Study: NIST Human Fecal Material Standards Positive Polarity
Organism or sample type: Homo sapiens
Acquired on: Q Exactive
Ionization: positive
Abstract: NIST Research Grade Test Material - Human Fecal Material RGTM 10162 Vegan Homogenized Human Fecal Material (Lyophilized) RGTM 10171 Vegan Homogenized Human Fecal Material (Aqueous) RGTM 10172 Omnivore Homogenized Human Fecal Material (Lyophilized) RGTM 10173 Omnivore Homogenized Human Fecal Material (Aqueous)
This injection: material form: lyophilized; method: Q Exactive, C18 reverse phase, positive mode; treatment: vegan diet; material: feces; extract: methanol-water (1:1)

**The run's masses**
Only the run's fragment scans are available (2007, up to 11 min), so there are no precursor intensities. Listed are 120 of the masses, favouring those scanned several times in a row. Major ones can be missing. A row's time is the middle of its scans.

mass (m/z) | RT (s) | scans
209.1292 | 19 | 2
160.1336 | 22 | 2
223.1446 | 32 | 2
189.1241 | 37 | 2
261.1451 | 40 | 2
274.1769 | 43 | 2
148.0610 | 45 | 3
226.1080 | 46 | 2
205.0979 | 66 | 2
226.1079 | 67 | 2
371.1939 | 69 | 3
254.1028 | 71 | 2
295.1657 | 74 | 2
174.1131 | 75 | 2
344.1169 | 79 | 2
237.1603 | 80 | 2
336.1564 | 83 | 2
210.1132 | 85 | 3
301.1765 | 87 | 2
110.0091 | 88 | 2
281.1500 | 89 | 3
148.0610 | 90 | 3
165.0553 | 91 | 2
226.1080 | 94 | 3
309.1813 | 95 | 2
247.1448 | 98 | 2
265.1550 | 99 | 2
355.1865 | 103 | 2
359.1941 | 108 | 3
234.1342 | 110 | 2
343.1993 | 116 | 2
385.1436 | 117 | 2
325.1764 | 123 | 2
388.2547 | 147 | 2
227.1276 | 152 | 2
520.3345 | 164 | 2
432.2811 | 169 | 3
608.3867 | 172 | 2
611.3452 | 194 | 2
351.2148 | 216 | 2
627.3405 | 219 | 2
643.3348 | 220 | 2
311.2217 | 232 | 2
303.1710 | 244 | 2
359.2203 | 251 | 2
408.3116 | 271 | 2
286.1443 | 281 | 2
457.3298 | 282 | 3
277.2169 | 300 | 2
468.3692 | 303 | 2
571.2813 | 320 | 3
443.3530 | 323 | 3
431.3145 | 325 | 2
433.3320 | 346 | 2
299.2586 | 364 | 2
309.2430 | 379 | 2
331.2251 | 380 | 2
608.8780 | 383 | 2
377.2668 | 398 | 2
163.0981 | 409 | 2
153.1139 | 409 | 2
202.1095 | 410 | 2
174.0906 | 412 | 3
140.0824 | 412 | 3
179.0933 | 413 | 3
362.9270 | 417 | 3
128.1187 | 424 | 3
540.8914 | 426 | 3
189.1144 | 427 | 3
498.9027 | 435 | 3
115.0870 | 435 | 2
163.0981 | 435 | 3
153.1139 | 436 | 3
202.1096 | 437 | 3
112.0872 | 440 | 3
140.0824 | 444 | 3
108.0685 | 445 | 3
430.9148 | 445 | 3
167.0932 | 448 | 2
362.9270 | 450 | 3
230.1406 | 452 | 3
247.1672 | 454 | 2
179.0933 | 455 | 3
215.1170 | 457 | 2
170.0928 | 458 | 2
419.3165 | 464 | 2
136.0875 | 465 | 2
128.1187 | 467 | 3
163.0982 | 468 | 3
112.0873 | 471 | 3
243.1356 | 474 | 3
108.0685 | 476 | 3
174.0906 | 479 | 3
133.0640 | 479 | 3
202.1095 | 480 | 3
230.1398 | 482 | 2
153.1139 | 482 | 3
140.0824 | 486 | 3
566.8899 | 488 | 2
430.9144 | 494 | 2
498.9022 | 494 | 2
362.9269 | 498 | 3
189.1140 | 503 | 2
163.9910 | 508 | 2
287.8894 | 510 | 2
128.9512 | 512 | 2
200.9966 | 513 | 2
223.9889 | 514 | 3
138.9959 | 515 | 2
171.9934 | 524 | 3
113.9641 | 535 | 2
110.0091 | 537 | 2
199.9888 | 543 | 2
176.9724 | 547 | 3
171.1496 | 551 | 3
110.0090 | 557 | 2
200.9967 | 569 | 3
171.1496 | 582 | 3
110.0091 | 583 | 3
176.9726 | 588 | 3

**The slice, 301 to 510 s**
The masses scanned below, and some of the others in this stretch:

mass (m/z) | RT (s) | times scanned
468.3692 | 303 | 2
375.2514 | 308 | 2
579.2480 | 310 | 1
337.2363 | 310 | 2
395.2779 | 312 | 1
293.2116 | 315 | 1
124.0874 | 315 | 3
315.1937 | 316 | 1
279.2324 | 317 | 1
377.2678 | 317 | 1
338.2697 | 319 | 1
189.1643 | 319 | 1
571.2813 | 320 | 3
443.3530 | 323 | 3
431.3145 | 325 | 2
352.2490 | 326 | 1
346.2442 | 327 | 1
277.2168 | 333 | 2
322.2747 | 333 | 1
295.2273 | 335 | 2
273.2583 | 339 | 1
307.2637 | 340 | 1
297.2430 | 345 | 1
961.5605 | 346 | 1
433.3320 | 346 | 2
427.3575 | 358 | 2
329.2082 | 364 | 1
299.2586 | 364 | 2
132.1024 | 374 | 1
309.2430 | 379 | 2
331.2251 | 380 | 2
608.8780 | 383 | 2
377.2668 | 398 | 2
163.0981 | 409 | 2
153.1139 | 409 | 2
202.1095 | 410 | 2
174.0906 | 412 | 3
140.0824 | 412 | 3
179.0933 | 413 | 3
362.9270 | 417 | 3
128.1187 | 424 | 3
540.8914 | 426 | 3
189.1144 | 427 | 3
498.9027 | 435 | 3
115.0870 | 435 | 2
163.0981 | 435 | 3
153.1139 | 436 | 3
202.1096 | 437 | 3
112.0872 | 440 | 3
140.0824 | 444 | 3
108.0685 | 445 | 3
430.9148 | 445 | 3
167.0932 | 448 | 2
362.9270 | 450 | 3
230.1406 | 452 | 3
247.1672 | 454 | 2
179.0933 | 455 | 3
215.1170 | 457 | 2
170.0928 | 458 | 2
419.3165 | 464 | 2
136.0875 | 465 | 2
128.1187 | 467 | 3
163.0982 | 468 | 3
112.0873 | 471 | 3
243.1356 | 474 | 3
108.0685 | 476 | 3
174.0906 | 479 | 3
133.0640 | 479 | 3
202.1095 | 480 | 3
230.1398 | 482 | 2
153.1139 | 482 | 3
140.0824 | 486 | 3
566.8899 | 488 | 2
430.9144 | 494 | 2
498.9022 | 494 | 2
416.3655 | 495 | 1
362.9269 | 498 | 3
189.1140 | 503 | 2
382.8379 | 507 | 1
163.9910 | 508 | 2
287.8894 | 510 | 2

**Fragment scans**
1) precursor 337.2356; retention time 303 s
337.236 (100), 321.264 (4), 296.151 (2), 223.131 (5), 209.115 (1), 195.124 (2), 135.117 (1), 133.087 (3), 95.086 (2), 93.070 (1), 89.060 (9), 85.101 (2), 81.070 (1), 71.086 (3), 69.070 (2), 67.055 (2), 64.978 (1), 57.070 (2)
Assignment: Likely formula C18H34O4 ([M+Na]+, ion C18H34NaO4+). Another ion of the same compound would help confirm this.
Assigned peaks:
  337.236 C18H34NaO4+ (precursor)
  223.131 C11H20NaO3+ loss of C7H14O
  209.115 C10H18NaO3+ loss of C8H16O
  135.117 C10H15+
  95.086 C7H11+
  93.070 C7H9+
  85.101 C6H13+
  81.070 C6H9+
  71.086 C5H11+
  69.070 C5H9+
  67.055 C5H7+
  57.070 C4H9+

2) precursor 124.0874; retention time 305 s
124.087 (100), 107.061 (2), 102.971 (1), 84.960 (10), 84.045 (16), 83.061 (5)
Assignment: Ion formula probably C6H10N3+.

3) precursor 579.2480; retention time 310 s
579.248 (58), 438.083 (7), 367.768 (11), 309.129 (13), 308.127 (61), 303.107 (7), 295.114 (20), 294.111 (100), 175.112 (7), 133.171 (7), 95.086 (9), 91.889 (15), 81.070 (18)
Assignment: Likely formula C33H36N2O6 ([M+Na]+, ion C33H36N2NaO6+). Likely class: Benzodioxoles. Another ion of the same compound would help confirm this.
Assigned peaks:
  579.248 C33H36N2NaO6+ (precursor)
  308.127 C17H19NNaO3+
  294.111 C16H17NNaO3+
  175.112 C12H15O+
  95.086 C7H11+
  81.070 C6H9+

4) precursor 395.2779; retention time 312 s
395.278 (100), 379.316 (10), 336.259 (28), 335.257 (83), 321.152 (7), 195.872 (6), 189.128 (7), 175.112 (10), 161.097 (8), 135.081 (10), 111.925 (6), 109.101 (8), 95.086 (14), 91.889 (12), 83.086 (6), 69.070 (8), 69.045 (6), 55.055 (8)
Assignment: Likely formula C21H40O5 ([M+Na]+, ion C21H40NaO5+).
Assigned peaks:
  395.278 C21H40NaO5+ (precursor)
  335.257 C19H36NaO3+ loss of C2H4O2
  189.128 C13H17O+
  175.112 C12H15O+
  161.097 C11H13O+
  135.081 C9H11O+
  109.101 C8H13+
  95.086 C7H11+
  83.086 C6H11+
  69.070 C5H9+
  55.055 C4H7+

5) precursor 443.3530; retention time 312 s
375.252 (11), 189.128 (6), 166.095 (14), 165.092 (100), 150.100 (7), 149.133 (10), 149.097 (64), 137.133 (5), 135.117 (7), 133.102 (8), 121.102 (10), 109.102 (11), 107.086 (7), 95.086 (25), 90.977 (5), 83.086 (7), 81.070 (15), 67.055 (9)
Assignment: Composition C29H47O3+; not identified further. Likely class: Prenol lipids.
Assigned peaks:
  189.128 C13H17O+
  165.092 C10H13O2+
  149.133 C11H17+
  149.097 C10H13O+
  137.133 C10H17+
  135.117 C10H15+
  133.102 C10H13+
  121.102 C9H13+
  109.102 C8H13+
  107.086 C8H11+
  95.086 C7H11+
  83.086 C6H11+
  81.070 C6H9+
  67.055 C5H7+

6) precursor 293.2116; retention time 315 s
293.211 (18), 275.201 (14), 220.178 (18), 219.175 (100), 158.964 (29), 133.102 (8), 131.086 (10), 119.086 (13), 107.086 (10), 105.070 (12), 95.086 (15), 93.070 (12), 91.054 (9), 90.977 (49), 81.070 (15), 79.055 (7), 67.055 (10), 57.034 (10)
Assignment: Composition C18H29O3+; not identified further.
Assigned peaks:
  293.211 C18H29O3+ (precursor)
  275.201 C18H27O2+ loss of H2O
  219.175 C15H23O+ loss of C3H6O2
  133.102 C10H13+ loss of C8H16O3
  131.086 C10H11+ loss of C8H18O3
  119.086 C9H11+ loss of C9H18O3
  107.086 C8H11+ loss of C10H18O3
  105.070 C8H9+ loss of C10H20O3
  95.086 C7H11+ loss of C11H18O3
  93.070 C7H9+
  91.054 C7H7+
  81.070 C6H9+
  79.055 C6H7+
  67.055 C5H7+
  57.034 C3H5O+

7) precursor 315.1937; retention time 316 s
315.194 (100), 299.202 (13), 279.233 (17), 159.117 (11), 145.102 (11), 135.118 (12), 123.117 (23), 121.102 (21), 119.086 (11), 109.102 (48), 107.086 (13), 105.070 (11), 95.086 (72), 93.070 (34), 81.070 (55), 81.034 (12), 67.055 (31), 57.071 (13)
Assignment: Composition C18H28NaO3+; not identified further. Another ion of the same compound would help confirm this.
Assigned peaks:
  315.194 C18H28NaO3+ (precursor)
  159.117 C12H15+ loss of C6H13NaO3
  145.102 C11H13+ loss of C7H15NaO3
  135.118 C10H15+ loss of C8H13NaO3
  123.117 C9H15+ loss of C9H13NaO3
  121.102 C9H13+ loss of C9H15NaO3
  119.086 C9H11+ loss of C9H17NaO3
  109.102 C8H13+
  107.086 C8H11+
  105.070 C8H9+
  95.086 C7H11+
  93.070 C7H9+
  81.070 C6H9+
  81.034 C5H5O+
  67.055 C5H7+
  57.071 C4H9+

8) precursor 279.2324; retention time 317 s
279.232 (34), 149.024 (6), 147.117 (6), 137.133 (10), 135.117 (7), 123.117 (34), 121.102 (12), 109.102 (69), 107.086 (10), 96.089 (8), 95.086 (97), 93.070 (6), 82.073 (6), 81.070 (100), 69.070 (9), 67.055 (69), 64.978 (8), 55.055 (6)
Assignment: Composition C18H31O2+; not identified further. Likely class: Fatty Acyls.
Assigned peaks:
  279.232 C18H31O2+ (precursor)
  147.117 C11H15+ loss of C7H16O2
  137.133 C10H17+ loss of C8H14O2
  135.117 C10H15+ loss of C8H16O2
  123.117 C9H15+ loss of C9H16O2
  121.102 C9H13+ loss of C9H18O2
  109.102 C8H13+ loss of C10H18O2
  107.086 C8H11+ loss of C10H20O2
  95.086 C7H11+ loss of C11H20O2
  93.070 C7H9+ loss of C11H22O2
  81.070 C6H9+ loss of C12H22O2
  69.070 C5H9+
  67.055 C5H7+
  55.055 C4H7+

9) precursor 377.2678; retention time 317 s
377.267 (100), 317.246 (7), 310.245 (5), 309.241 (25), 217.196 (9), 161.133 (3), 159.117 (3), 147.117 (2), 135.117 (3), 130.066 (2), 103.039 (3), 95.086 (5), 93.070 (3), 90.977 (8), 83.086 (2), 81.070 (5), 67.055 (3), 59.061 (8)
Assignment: Composition C21H38NaO4+; not identified further. Another ion of the same compound would help confirm this.
Assigned peaks:
  377.267 C21H38NaO4+ (precursor)
  317.246 C19H34NaO2+ loss of C2H4O2
  309.241 C17H34NaO3+ loss of C4H4O
  217.196 C16H25+
  161.133 C12H17+
  159.117 C12H15+
  147.117 C11H15+
  135.117 C10H15+
  103.039 C4H7O3+
  95.086 C7H11+
  93.070 C7H9+
  83.086 C6H11+
  81.070 C6H9+
  67.055 C5H7+

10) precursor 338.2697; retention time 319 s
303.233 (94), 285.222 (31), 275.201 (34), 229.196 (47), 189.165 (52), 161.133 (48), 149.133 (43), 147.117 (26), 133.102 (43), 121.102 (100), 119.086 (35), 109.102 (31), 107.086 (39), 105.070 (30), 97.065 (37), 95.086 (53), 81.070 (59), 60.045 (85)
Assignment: Composition C20H36NO3+; not identified further.
Assigned peaks:
  303.233 C20H31O2+ loss of H2O + NH3
  285.222 C20H29O+ loss of 2 H2O + NH3
  275.201 C18H27O2+
  229.196 C17H25+
  189.165 C14H21+ loss of C6H15NO3
  161.133 C12H17+ loss of C8H19NO3
  149.133 C11H17+ loss of C9H19NO3
  147.117 C11H15+ loss of C9H21NO3
  133.102 C10H13+
  121.102 C9H13+
  119.086 C9H11+
  109.102 C8H13+
  107.086 C8H11+
  105.070 C8H9+
  97.065 C6H9O+
  95.086 C7H11+
  81.070 C6H9+

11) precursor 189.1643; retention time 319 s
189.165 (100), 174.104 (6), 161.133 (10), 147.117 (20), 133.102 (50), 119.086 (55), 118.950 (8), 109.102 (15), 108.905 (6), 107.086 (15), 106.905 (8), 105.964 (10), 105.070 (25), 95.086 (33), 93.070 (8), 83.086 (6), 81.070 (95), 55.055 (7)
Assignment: Composition C14H21+; not identified further.
Assigned peaks:
  189.165 C14H21+ (precursor)
  161.133 C12H17+ loss of C2H4
  147.117 C11H15+ loss of C3H6
  133.102 C10H13+ loss of C4H8
  119.086 C9H11+ loss of C5H10
  109.102 C8H13+ loss of C6H8
  107.086 C8H11+ loss of C6H10
  105.070 C8H9+ loss of C6H12
  95.086 C7H11+ loss of C7H10
  93.070 C7H9+ loss of C7H12
  83.086 C6H11+ loss of C8H10
  81.070 C6H9+ loss of C8H12
  55.055 C4H7+ loss of C10H14

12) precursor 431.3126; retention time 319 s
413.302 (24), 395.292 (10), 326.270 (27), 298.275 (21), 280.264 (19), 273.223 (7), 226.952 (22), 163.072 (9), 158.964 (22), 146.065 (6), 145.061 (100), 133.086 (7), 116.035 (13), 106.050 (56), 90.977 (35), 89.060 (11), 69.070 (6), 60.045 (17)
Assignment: Likely formula C22H42N2O6 ([M+H]+, ion C22H43N2O6+).
Assigned peaks:
  413.302 C22H41N2O5+ loss of H2O
  395.292 C22H39N2O4+ loss of 2 H2O
  326.270 C19H36NO3+ loss of C3H7NO3
  298.275 C18H36NO2+ loss of C4H7NO4
  280.264 C18H34NO+ loss of C4H9NO5
  273.223 C19H29O+
  163.072 C5H11N2O4+
  145.061 C5H9N2O3+
  116.035 C4H6NO3+
  106.050 C3H8NO3+
  69.070 C5H9+
  60.045 C2H6NO+

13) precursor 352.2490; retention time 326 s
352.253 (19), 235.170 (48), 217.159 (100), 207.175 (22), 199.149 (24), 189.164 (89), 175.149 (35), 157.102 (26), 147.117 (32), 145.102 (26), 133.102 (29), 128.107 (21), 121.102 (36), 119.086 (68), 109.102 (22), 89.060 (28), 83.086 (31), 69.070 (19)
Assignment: Composition C20H34NO4+; not identified further. Likely class: Prenol lipids.
Assigned peaks:
  352.253 C20H34NO4+ (precursor)
  235.170 C15H23O2+ loss of C5H11NO2
  217.159 C15H21O+ loss of C5H13NO3
  207.175 C14H23O+ loss of C6H11NO3
  189.164 C14H21+ loss of C6H13NO4
  175.149 C13H19+ loss of C7H15NO4
  157.102 C12H13+
  147.117 C11H15+
  145.102 C11H13+
  133.102 C10H13+
  121.102 C9H13+
  119.086 C9H11+
  109.102 C8H13+
  83.086 C6H11+
  69.070 C5H9+

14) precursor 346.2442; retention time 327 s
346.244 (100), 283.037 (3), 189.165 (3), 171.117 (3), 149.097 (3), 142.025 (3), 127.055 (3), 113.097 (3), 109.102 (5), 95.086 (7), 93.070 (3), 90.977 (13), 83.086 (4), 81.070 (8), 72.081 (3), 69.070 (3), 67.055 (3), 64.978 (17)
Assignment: Ion formula probably C20H34NaO3+. What was isolated is the M+1 isotope of that ion.

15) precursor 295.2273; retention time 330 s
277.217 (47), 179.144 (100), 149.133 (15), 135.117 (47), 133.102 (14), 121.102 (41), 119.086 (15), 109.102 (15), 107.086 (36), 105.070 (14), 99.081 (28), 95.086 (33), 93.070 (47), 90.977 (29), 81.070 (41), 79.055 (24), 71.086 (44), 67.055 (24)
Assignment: FA 18:3;O, C18H30O3, [M+H]+ (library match). (fatty acid).
Assigned peaks:
  277.217 C18H29O2+ loss of H2O
  179.144 C12H19O+ loss of C6H12O2
  149.133 C11H17+ loss of C7H14O3
  135.117 C10H15+ loss of C8H16O3
  133.102 C10H13+ loss of C8H18O3
  121.102 C9H13+ loss of C9H18O3
  119.086 C9H11+ loss of C9H20O3
  109.102 C8H13+ loss of C10H18O3
  107.086 C8H11+ loss of C10H20O3
  105.070 C8H9+ loss of C10H22O3
  99.081 C6H11O+ loss of C12H20O2
  95.086 C7H11+
  93.070 C7H9+
  81.070 C6H9+
  79.055 C6H7+
  71.086 C5H11+
  67.055 C5H7+

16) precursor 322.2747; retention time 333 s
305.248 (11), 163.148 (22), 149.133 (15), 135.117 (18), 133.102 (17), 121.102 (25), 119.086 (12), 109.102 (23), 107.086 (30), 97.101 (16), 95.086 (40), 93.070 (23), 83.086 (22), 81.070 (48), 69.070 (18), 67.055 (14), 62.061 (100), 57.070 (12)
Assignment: Lipid: NAE 18:3 (C20H35NO2, [M+H]+). The chain is known only by its carbons and double bonds.
Assigned peaks:
  305.248 C20H33O2+ loss of NH3
  163.148 C12H19+ loss of C8H17NO2
  149.133 C11H17+ loss of C9H19NO2
  135.117 C10H15+ loss of C10H21NO2
  133.102 C10H13+ loss of C10H23NO2
  121.102 C9H13+
  119.086 C9H11+
  109.102 C8H13+
  107.086 C8H11+
  97.101 C7H13+
  95.086 C7H11+
  93.070 C7H9+
  83.086 C6H11+
  81.070 C6H9+
  69.070 C5H9+
  67.055 C5H7+
  62.061 C2H8NO+
  57.070 C4H9+

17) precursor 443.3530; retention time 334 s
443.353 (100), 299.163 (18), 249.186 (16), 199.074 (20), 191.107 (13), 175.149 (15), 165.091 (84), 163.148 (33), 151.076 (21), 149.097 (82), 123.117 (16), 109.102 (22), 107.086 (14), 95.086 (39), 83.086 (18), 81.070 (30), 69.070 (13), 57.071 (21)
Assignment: Composition C29H47O3+; not identified further. Likely class: Prenol lipids.
Assigned peaks:
  443.353 C29H47O3+ (precursor)
  249.186 C16H25O2+ loss of C13H22O
  191.107 C12H15O2+
  175.149 C13H19+
  165.091 C10H13O2+
  163.148 C12H19+
  151.076 C9H11O2+
  149.097 C10H13O+
  123.117 C9H15+
  109.102 C8H13+
  107.086 C8H11+
  95.086 C7H11+
  83.086 C6H11+
  81.070 C6H9+
  69.070 C5H9+
  57.071 C4H9+
Chance of each structure:
  14% 13'-carboxy-alpha-tocopherol, Cc1c(C)c2c(c(C)c1O)CCC(C)(CCCC(C)CCCC(C)CCCC(C)C(=O)O)O2 as [M+H-H2O]+
  13% CC(C)=CCCC(C)=CCCC(C)=CCCC(C)(O)CCc1c(C)c(O)c(C)c(C)c1O as [M+H]+
  73% none of these

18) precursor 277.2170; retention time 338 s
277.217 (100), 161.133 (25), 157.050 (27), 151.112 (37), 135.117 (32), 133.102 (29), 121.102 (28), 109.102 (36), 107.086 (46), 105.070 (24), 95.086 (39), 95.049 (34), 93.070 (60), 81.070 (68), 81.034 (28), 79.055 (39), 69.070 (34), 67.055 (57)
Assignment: Elutes with scan 15, and the two masses fit one molecule, C18H30O3, as [M+H]+ there and [M+H-H2O]+ here. That would make the ion C18H29O2+.
Assigned peaks:
  277.217 C18H29O2+ (precursor)
  161.133 C12H17+ loss of C6H12O2
  151.112 C10H15O+ loss of C8H14O
  135.117 C10H15+ loss of C8H14O2
  133.102 C10H13+ loss of C8H16O2
  121.102 C9H13+ loss of C9H16O2
  109.102 C8H13+ loss of C10H16O2
  107.086 C8H11+ loss of C10H18O2
  105.070 C8H9+ loss of C10H20O2
  95.086 C7H11+ loss of C11H18O2
  95.049 C6H7O+ loss of C12H22O
  93.070 C7H9+ loss of C11H20O2
  81.070 C6H9+ loss of C12H20O2
  81.034 C5H5O+ loss of C13H24O
  79.055 C6H7+ loss of C12H22O2
  69.070 C5H9+
  67.055 C5H7+

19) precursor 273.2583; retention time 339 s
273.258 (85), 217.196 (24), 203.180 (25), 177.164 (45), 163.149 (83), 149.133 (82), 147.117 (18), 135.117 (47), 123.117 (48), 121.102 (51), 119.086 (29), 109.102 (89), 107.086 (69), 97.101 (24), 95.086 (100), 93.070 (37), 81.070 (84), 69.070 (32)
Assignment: Composition C20H33+; not identified further.
Assigned peaks:
  273.258 C20H33+ (precursor)
  217.196 C16H25+ loss of C4H8
  203.180 C15H23+ loss of C5H10
  177.164 C13H21+ loss of C7H12
  163.149 C12H19+ loss of C8H14
  149.133 C11H17+ loss of C9H16
  147.117 C11H15+ loss of C9H18
  135.117 C10H15+ loss of C10H18
  123.117 C9H15+ loss of C11H18
  121.102 C9H13+ loss of C11H20
  119.086 C9H11+ loss of C11H22
  109.102 C8H13+ loss of C12H20
  107.086 C8H11+ loss of C12H22
  97.101 C7H13+ loss of C13H20
  95.086 C7H11+ loss of C13H22
  93.070 C7H9+ loss of C13H24
  81.070 C6H9+ loss of C14H24
  69.070 C5H9+

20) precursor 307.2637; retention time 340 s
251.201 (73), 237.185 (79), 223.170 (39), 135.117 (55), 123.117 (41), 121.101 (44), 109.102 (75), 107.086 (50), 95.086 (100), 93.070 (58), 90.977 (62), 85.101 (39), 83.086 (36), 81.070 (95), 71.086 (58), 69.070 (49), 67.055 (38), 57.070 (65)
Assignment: Composition C20H35O2+; not identified further.
Assigned peaks:
  251.201 C16H27O2+ loss of C4H8
  237.185 C15H25O2+ loss of C5H10
  223.170 C14H23O2+ loss of C6H12
  135.117 C10H15+ loss of C10H20O2
  123.117 C9H15+ loss of C11H20O2
  121.101 C9H13+ loss of C11H22O2
  109.102 C8H13+ loss of C12H22O2
  107.086 C8H11+
  95.086 C7H11+
  93.070 C7H9+
  85.101 C6H13+
  83.086 C6H11+
  81.070 C6H9+
  71.086 C5H11+
  69.070 C5H9+
  67.055 C5H7+
  57.070 C4H9+

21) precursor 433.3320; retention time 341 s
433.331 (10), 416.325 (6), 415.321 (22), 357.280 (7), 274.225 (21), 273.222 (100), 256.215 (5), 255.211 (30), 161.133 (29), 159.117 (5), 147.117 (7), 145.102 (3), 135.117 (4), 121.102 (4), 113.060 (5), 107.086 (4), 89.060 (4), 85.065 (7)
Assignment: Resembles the [M+H]+ spectrum of Tigogenin (CC1CCC2(OC1)OC1CC3C4CCC5CC(O)CCC5(C)C4CCC3(C)C1C2C, m/z 417.3363); the precursor differs by +O. Formula C27H44O4, [M+H]+. The formula is firmer than the structure.
Assigned peaks:
  433.331 C27H45O4+ (precursor)
  273.222 C19H29O+ loss of C8H16O3
  255.211 C19H27+ loss of C8H18O4
  161.133 C12H17+
  159.117 C12H15+
  147.117 C11H15+
  145.102 C11H13+
  135.117 C10H15+
  121.102 C9H13+
  107.086 C8H11+
  85.065 C5H9O+

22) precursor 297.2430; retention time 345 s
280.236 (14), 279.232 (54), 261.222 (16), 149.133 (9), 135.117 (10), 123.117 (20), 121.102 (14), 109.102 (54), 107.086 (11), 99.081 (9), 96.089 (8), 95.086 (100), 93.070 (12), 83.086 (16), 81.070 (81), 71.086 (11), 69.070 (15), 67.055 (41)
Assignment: Composition C18H33O3+; not identified further.
Assigned peaks:
  279.232 C18H31O2+ loss of H2O
  261.222 C18H29O+ loss of 2 H2O
  149.133 C11H17+ loss of C7H16O3
  135.117 C10H15+ loss of C8H18O3
  123.117 C9H15+ loss of C9H18O3
  121.102 C9H13+ loss of C9H20O3
  109.102 C8H13+ loss of C10H20O3
  107.086 C8H11+ loss of C10H22O3
  99.081 C6H11O+ loss of C12H22O2
  95.086 C7H11+
  93.070 C7H9+
  83.086 C6H11+
  81.070 C6H9+
  71.086 C5H11+
  69.070 C5H9+
  67.055 C5H7+

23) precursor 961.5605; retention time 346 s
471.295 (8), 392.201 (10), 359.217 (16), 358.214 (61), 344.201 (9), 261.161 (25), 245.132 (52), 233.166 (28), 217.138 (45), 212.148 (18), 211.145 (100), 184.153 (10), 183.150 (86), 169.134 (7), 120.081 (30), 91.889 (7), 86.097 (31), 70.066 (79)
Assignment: Likely formula C51H76N8O8S ([M+H]+, ion C51H77N8O8S+).
Assigned peaks:
  233.166 C14H21N2O+
  217.138 C10H21N2OS+
  183.150 C10H19N2O+
  169.134 C9H17N2O+
  120.081 C8H10N+
  86.097 C5H12N+
  70.066 C4H8N+

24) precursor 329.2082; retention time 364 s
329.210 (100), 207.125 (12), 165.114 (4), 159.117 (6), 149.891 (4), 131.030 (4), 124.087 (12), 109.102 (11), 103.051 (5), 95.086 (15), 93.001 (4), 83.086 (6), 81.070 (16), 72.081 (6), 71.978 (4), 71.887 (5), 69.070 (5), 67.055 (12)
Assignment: Ion formula probably C19H30NaO3+. Another ion of the same compound would help confirm this.

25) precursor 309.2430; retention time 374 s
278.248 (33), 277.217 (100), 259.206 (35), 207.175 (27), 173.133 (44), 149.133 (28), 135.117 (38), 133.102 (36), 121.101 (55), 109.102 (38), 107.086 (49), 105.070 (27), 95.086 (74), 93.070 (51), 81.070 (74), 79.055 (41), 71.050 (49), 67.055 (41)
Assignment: Composition C19H33O3+; not identified further. Likely class: Fatty Acyls.
Assigned peaks:
  277.217 C18H29O2+ loss of CH4O
  259.206 C18H27O+
  207.175 C14H23O+ loss of C5H10O2
  149.133 C11H17+ loss of C8H16O3
  135.117 C10H15+ loss of C9H18O3
  133.102 C10H13+ loss of C9H20O3
  121.101 C9H13+ loss of C10H20O3
  109.102 C8H13+
  107.086 C8H11+
  105.070 C8H9+
  95.086 C7H11+
  93.070 C7H9+
  81.070 C6H9+
  79.055 C6H7+
  71.050 C4H7O+
  67.055 C5H7+

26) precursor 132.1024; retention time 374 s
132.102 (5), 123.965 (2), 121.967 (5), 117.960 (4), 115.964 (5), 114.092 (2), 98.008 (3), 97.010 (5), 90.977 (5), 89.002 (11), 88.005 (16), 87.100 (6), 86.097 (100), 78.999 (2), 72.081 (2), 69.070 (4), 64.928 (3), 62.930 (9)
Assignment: Likely formula C6H13NO2 ([M+H]+, ion C6H14NO2+). Likely class: Carboxylic acids and derivatives.
Assigned peaks:
  132.102 C6H14NO2+ (precursor)
  86.097 C5H12N+ loss of CH2O2
Chance of each structure for C6H13NO2 [M+H]+:
  39% Leucine, CC(C)CC(N)C(=O)O
  13% Isoleucine, CCC(C)C(N)C(=O)O
  48% none of these

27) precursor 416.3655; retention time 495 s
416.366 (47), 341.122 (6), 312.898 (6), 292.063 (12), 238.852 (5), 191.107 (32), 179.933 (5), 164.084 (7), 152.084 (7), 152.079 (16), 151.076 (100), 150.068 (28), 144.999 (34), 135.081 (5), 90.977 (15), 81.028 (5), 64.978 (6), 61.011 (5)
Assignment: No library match. No formula scored well. Fragments with one fitting formula: 151.076 C9H11O2+, 135.081 C9H11O+.

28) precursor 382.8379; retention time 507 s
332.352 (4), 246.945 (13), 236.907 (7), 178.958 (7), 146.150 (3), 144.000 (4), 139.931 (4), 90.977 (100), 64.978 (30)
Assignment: Likely inorganic or metal-containing ion.

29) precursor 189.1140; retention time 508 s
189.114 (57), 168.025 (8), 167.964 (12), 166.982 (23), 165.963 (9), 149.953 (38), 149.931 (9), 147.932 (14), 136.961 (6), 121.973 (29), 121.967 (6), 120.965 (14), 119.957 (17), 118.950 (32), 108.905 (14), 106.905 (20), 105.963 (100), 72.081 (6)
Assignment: Ion formula probably C10H13N4+. This spectrum alone may not be enough to confirm it. Much of the strong signal is not assigned to this ion.

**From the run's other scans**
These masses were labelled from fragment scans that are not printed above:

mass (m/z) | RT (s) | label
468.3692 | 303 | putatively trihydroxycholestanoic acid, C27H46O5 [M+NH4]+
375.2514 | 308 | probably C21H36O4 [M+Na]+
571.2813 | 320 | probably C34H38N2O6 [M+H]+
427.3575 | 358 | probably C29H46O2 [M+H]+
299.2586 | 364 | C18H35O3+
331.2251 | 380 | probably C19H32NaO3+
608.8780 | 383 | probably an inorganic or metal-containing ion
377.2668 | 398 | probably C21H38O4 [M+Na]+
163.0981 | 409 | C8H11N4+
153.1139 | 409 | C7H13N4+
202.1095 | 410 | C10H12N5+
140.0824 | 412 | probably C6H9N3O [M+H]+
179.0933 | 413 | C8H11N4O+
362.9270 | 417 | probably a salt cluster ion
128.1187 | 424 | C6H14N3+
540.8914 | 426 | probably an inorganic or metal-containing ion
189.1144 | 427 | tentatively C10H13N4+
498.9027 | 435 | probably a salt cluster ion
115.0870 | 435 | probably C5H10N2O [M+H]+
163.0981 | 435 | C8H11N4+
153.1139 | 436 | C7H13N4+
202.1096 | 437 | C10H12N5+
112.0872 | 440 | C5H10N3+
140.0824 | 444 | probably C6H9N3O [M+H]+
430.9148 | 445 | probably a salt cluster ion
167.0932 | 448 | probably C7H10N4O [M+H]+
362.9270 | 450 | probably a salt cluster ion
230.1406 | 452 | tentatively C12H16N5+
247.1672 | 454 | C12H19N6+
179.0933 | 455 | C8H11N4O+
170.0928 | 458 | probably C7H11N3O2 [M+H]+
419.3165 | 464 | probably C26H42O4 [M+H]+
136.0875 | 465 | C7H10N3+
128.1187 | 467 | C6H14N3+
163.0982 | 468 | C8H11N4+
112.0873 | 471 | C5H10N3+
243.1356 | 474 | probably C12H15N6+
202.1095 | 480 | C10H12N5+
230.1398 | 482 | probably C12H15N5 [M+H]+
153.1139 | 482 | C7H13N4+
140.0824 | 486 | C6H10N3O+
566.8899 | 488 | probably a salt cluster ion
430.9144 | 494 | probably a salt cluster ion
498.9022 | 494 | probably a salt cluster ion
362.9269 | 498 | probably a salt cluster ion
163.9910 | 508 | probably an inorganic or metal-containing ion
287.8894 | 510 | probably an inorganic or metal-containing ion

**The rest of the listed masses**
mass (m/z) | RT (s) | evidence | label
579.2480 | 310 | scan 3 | probably C33H36N2O6 [M+Na]+
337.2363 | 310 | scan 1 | probably C18H34O4 [M+Na]+
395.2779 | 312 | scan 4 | probably C21H40O5 [M+Na]+
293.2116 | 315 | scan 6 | C18H29O3+
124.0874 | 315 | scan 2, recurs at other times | tentatively C6H10N3+ (perhaps background, or a peak's tail)
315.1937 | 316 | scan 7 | probably C18H28NaO3+
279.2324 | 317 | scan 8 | C18H31O2+
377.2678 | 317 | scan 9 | probably C21H38NaO4+
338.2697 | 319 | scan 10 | C20H36NO3+
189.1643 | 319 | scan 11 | C14H21+
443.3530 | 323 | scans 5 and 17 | C29H47O3+
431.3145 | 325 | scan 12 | probably C22H42N2O6 [M+H]+
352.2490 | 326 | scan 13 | C20H34NO4+
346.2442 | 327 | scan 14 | perhaps an isotope peak of C20H34NaO3+
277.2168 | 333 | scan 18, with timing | probably [M+H-H2O]+ of the molecule that gives 295.2273 (putatively FA 18:3;O)
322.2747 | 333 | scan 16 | NAE 18:3, C20H35NO2 [M+H]+
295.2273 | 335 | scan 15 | putatively FA 18:3;O, C18H30O3 [M+H]+
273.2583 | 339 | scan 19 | C20H33+
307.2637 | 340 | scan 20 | C20H35O2+
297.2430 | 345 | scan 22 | C18H33O3+
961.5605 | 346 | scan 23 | probably C51H76N8O8S [M+H]+
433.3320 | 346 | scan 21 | probably C27H44O4 [M+H]+
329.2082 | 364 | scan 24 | tentatively C19H30NaO3+
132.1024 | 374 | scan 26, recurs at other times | probably C6H13NO2 [M+H]+ (perhaps background, or a peak's tail)
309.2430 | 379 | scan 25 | C19H33O3+
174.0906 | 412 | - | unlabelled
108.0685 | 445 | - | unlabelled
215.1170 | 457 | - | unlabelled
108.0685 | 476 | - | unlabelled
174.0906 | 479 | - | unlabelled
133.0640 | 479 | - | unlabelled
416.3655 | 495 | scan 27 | unlabelled
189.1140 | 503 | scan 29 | tentatively C10H13N4+ (the spectrum may be mixed)
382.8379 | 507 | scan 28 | probably an inorganic or metal-containing ion

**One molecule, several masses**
- At 335 s, 2 masses probably come from one molecule, putatively FA 18:3;O (C18H30O3): 295.2273 [M+H]+ and 277.2168 [M+H-H2O]+.